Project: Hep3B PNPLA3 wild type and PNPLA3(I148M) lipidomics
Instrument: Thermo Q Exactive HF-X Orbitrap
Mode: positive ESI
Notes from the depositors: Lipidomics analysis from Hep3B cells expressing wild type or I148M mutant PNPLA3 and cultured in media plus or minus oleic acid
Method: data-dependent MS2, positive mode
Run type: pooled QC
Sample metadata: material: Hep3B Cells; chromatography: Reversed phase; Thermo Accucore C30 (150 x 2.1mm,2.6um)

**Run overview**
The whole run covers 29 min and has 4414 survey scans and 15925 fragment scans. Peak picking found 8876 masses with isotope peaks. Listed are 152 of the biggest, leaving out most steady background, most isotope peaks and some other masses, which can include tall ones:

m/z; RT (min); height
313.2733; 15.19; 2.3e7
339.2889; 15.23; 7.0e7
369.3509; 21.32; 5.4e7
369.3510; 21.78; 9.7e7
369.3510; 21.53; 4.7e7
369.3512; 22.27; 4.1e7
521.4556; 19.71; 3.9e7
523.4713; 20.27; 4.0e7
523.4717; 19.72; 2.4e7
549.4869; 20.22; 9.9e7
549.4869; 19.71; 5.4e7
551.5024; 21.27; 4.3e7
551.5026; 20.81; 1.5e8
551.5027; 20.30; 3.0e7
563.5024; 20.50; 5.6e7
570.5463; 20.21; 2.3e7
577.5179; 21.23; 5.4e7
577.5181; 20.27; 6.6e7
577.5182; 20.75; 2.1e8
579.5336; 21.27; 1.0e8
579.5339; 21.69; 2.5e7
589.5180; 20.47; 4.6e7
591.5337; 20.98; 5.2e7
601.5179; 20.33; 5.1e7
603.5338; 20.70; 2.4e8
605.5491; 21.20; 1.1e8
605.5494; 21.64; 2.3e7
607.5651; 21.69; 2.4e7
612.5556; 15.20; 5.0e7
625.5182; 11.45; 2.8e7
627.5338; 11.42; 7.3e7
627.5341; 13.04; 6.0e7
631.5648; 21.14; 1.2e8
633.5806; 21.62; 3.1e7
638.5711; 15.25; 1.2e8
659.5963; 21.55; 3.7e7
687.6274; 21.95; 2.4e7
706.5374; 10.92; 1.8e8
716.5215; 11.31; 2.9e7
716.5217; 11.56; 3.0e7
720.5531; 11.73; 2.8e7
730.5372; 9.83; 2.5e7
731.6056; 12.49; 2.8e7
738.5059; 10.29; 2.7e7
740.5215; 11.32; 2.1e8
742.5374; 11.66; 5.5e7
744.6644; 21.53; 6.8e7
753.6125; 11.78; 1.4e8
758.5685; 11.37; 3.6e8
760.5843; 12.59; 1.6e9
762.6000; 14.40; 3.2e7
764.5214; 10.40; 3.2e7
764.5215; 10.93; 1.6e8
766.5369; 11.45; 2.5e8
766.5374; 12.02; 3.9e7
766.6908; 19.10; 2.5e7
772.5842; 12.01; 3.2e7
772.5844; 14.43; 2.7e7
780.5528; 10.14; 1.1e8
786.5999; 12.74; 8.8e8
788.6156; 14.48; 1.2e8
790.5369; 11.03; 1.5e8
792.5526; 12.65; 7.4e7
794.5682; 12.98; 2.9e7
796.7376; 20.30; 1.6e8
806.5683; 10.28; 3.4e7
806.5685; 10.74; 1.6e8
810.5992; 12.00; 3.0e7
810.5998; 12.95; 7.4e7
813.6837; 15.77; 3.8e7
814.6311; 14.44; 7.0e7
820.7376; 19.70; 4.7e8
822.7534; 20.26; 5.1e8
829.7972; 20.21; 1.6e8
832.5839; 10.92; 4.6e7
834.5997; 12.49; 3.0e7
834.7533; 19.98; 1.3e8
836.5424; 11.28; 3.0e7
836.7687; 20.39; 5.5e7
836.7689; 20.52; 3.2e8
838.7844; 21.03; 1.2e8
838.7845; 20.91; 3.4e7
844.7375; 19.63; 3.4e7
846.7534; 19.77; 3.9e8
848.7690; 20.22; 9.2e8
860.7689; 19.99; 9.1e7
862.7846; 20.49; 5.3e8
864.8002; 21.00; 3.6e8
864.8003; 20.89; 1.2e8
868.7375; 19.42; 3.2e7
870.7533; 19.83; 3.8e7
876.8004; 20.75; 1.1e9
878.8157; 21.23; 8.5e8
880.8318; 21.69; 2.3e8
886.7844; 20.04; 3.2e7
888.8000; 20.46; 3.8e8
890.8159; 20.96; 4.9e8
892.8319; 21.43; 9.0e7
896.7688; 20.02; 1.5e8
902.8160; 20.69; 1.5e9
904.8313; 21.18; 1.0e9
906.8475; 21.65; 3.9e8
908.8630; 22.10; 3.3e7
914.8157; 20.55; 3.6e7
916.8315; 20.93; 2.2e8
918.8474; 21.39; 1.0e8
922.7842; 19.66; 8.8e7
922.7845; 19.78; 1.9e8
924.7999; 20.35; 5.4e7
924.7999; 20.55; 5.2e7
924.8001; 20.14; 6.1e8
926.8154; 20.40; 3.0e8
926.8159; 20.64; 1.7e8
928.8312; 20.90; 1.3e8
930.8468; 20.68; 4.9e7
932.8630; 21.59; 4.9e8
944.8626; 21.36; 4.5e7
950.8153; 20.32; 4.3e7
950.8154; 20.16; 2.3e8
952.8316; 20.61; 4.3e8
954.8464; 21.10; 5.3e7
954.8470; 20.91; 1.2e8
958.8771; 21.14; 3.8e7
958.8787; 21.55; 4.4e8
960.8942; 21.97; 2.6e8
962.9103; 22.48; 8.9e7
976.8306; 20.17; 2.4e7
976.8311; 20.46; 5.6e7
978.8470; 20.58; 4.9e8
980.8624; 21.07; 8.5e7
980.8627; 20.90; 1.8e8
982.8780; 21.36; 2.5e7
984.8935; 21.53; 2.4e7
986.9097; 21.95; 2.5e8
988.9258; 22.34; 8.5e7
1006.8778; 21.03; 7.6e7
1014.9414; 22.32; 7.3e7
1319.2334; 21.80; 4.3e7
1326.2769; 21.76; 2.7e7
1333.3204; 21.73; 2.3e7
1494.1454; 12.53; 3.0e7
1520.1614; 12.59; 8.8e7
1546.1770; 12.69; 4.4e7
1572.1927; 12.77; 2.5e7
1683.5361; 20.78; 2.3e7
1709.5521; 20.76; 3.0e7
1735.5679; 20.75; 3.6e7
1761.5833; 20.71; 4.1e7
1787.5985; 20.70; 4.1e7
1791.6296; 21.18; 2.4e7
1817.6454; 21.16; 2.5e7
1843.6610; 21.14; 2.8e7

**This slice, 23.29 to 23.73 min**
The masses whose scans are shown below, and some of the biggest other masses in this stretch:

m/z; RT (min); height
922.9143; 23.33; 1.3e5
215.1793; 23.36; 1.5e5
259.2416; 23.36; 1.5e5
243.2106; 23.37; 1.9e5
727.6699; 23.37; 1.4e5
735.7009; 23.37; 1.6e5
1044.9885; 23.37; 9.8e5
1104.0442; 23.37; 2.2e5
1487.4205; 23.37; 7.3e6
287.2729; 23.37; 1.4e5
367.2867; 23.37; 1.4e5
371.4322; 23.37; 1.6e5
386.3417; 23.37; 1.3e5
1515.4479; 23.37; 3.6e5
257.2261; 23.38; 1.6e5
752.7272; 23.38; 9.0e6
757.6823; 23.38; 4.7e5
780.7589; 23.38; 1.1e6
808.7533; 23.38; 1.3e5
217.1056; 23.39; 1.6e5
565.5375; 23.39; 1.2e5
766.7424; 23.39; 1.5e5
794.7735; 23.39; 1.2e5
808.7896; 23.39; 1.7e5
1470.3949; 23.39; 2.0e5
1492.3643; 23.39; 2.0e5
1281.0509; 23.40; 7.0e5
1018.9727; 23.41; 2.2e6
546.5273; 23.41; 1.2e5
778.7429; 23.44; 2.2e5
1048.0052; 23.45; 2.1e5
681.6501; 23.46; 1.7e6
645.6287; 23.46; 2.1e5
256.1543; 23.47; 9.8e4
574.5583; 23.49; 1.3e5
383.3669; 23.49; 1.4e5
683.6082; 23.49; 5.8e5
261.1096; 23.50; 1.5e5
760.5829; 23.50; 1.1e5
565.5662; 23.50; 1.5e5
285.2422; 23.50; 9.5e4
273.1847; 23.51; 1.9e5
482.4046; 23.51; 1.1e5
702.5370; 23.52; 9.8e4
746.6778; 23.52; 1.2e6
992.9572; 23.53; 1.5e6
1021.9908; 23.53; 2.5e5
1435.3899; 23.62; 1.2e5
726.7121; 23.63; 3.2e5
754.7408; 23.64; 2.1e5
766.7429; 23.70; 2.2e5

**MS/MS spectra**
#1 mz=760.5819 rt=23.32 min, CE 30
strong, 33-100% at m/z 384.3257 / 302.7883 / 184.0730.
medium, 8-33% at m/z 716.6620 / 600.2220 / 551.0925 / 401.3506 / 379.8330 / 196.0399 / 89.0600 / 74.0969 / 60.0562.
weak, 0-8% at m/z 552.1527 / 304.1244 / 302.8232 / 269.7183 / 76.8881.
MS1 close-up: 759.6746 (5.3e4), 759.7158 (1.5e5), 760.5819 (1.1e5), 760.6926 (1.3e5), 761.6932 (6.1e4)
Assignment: Best ion formula, uncertain: C42H83NO8P+. A better scan would help confirm this. The spectrum may be mixed.

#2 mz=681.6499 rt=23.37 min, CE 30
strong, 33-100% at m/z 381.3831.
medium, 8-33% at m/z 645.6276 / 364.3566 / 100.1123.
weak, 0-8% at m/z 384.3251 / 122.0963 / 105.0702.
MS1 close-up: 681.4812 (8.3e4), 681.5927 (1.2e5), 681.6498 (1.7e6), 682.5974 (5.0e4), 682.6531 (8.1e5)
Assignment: Ion formula C42H85N2O4+; adduct and structure open.

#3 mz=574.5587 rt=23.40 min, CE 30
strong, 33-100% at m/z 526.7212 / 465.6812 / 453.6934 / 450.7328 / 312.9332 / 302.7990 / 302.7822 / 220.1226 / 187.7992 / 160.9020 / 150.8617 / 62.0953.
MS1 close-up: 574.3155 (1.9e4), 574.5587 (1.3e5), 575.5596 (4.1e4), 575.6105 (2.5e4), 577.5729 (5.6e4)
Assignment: Likely inorganic or metal-containing ion.

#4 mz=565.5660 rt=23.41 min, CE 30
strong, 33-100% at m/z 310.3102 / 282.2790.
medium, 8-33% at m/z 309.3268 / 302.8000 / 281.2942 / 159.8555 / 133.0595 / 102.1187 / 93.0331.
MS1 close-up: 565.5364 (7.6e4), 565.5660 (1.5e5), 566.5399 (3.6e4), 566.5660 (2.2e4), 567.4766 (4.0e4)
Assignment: Tentatively N-[2-(hexadecanoylamino)ethyl]octadecanamide, CCCCCCCCCCCCCCCCCC(=O)NCCNC(=O)CCCCCCCCCCCCCCC or a related isomer (C36H72N2O2, [M+H]+).
Chance of each structure for C36H72N2O2 [M+H]+:
- N-[2-(hexadecanoylamino)ethyl]octadecanamide, CCCCCCCCCCCCCCCCCC(=O)NCCNC(=O)CCCCCCCCCCCCCCC 37%
- not listed 63%
Peaks:
- 310.3102 = C20H40NO+
- 309.3268 = C20H41N2+
- 282.2790 = C18H36NO+
- 93.0331 = C6H5O+

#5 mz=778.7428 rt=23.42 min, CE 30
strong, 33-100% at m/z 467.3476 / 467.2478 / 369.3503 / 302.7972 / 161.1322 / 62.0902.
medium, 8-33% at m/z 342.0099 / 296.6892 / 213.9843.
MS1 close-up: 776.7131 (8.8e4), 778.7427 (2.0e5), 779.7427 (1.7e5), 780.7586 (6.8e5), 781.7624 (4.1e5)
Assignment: Best ion formula, uncertain: C53H96NO2+. Much of the strong signal is not assigned to this ion.

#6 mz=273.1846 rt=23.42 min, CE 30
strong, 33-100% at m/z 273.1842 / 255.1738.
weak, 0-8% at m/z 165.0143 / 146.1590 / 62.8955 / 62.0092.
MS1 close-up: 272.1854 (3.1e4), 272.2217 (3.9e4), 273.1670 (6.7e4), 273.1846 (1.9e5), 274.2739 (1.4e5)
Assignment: Best ion formula, uncertain: C18H25O2+.

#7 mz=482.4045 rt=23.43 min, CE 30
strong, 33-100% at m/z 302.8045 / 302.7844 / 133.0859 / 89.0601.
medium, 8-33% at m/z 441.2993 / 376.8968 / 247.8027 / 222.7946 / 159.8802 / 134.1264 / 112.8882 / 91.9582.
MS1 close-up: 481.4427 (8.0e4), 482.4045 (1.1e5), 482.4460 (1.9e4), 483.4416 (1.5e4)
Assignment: Formula: undetermined. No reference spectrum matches.

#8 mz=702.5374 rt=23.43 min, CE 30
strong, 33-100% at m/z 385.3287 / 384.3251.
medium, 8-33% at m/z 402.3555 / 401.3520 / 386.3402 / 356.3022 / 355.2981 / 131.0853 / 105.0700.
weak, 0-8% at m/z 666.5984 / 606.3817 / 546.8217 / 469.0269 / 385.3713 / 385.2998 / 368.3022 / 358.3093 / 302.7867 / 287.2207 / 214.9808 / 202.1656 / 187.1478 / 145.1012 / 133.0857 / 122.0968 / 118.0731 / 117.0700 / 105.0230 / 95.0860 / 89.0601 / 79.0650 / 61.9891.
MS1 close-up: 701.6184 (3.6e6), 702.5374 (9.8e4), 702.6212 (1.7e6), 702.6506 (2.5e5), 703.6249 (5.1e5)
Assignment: Formula: undetermined. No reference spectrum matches. The spectrum may be mixed.

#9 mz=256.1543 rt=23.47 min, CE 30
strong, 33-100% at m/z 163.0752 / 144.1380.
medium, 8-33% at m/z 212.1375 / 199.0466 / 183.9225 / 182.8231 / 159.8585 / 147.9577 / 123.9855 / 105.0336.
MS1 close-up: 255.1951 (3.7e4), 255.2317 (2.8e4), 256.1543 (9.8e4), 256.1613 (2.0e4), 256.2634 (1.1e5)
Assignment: Ion formula C13H22NO4+; adduct and structure open. This ion alone may not settle the call.
Peaks:
- 163.0752 = C10H11O2+
- 105.0336 = C7H5O+

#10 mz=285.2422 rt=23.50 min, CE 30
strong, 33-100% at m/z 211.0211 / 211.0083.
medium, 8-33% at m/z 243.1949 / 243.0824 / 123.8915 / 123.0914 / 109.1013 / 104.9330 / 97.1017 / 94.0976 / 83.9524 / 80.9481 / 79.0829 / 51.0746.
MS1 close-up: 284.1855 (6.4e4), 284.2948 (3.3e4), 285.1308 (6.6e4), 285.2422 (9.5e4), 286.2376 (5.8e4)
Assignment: Formula: undetermined. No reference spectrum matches. The spectrum may be mixed.

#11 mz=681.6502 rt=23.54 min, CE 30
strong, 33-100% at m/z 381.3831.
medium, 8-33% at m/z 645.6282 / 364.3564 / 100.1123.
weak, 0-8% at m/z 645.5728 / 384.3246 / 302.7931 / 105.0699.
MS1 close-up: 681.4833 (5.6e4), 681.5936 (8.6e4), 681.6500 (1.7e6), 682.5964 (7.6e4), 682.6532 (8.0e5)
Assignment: Ion formula C42H85N2O4+; adduct and structure open.

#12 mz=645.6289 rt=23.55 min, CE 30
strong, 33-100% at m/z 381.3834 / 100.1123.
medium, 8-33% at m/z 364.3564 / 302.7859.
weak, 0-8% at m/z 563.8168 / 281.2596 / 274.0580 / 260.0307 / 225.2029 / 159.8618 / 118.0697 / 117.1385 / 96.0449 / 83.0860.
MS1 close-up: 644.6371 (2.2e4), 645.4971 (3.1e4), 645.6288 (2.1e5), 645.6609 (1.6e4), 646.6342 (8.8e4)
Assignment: Ion formula C42H81N2O2+; adduct and structure open.

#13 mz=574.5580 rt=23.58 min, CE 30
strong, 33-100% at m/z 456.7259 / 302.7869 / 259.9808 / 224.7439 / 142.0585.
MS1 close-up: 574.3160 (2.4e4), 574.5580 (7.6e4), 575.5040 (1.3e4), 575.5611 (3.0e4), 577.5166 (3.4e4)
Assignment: Likely inorganic or metal-containing ion.

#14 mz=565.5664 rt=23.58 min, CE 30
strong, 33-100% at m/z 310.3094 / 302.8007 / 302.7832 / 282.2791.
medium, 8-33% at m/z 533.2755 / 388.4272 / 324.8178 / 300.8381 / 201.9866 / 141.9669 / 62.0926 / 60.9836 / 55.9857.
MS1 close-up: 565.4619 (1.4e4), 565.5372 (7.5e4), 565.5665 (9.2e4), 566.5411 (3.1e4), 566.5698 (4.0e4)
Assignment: Ion formula C36H73N2O2+; adduct and structure open. A better scan would help confirm this. Much of the strong signal is not assigned to this ion. The spectrum may be mixed.

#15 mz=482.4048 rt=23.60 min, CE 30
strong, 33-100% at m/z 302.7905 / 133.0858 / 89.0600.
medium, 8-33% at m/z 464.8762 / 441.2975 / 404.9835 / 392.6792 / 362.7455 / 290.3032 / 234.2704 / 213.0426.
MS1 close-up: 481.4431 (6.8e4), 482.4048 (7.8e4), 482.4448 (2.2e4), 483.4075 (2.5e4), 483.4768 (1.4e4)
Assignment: Formula: undetermined. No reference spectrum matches.

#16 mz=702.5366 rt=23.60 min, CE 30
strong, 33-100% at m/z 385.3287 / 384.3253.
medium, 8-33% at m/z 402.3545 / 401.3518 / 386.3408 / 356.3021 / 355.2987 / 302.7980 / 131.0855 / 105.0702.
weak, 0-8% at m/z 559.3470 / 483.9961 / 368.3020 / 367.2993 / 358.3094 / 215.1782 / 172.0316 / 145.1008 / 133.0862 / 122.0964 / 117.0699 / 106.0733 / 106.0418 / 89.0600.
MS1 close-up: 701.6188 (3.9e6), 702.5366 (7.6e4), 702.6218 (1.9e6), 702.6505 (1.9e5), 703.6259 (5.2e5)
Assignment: Formula: undetermined. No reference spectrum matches. The spectrum may be mixed.

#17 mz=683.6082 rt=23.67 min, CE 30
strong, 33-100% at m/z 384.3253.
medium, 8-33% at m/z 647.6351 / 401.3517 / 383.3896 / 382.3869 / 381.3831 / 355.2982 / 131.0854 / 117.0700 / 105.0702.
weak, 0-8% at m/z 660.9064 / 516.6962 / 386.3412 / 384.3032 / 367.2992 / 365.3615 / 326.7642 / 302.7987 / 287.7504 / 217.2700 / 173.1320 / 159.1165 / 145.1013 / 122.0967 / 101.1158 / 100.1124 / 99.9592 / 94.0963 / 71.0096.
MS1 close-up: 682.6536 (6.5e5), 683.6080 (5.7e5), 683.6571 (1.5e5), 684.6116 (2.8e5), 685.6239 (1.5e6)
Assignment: Tentative formulas, best first: C42H84O4P+, score 0.28. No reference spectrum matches.

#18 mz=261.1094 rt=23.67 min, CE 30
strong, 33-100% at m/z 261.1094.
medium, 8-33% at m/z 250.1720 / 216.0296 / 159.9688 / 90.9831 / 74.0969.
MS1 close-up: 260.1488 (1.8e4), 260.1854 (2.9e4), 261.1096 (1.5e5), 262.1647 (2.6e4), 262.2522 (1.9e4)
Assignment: Ion formula C13H18NaO4+; adduct and structure open. This ion alone may not settle the call.

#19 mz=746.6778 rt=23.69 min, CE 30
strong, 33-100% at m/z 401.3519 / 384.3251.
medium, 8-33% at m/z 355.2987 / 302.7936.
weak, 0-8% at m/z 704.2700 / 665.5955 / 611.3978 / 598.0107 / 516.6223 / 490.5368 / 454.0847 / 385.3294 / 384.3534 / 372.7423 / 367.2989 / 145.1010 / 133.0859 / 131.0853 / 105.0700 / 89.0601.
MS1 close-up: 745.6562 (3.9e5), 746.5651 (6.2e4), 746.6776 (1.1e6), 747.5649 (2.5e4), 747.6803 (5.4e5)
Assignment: Tentative formulas, best first: C44H93NO5P+, score 0.37. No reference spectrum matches.

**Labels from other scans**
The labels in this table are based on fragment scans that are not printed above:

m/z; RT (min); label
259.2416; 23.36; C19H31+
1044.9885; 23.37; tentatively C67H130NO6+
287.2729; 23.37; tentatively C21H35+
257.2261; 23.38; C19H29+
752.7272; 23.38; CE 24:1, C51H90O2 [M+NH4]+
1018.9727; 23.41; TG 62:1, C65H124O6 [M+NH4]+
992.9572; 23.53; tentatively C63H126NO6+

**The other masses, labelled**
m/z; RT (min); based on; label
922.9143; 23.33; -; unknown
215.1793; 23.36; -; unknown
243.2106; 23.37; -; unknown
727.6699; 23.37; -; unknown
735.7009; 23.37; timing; probably [M+H]+ of the molecule that gives 752.7272 (CE 24:1)
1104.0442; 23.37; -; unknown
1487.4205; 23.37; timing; probably [2M+NH4]+ of the molecule that gives 752.7272 (CE 24:1)
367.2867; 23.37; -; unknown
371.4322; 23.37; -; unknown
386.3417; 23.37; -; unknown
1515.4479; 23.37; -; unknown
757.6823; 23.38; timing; probably [M+Na]+ of the molecule that gives 752.7272 (CE 24:1)
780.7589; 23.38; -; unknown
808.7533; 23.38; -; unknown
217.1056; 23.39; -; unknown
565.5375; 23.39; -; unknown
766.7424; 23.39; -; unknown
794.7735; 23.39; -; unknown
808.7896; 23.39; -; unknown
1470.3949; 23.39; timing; probably [2M+H]+ of the molecule that gives 752.7272 (CE 24:1)
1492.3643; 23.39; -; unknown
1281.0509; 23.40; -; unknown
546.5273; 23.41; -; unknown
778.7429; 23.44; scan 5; tentatively C53H96NO2+ (the spectrum may be mixed)
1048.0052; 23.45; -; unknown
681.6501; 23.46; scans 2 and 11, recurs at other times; probably C42H85N2O4+ (perhaps background, or a peak's tail)
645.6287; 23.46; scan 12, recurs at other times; probably C42H81N2O2+ (perhaps background, or a peak's tail)
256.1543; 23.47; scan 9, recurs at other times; probably C13H22NO4+ (perhaps background, or a peak's tail)
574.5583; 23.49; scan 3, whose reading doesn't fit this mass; unknown
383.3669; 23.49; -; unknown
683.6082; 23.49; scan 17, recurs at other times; unknown (perhaps background, or a peak's tail)
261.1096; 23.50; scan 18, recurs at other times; probably C13H18NaO4+ (perhaps background, or a peak's tail)
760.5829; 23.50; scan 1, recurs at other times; tentatively C42H83NO8P+ (the spectrum may be mixed) (perhaps background, or a peak's tail)
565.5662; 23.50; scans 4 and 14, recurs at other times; tentatively N-[2-(hexadecanoylamino)ethyl]octadecanamide or an isomer, C36H72N2O2 [M+H]+, usually a lab contaminant (perhaps background, or a peak's tail)
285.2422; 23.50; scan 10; unknown
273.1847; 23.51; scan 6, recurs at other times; tentatively C18H25O2+ (perhaps background, or a peak's tail)
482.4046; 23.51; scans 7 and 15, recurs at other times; unknown (perhaps background, or a peak's tail)
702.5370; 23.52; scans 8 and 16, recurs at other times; unknown (perhaps background, or a peak's tail)
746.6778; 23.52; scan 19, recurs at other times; unknown (perhaps background, or a peak's tail)
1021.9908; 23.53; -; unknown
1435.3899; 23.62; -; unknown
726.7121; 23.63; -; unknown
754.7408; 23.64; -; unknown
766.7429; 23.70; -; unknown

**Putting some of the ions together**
- At 23.38 min, 5 masses probably come from one molecule, CE 24:1 (C51H90O2): 752.7272 [M+NH4]+, 735.7009 [M+H]+, 757.6823 [M+Na]+, 1470.3949 [2M+H]+ and 1487.4205 [2M+NH4]+.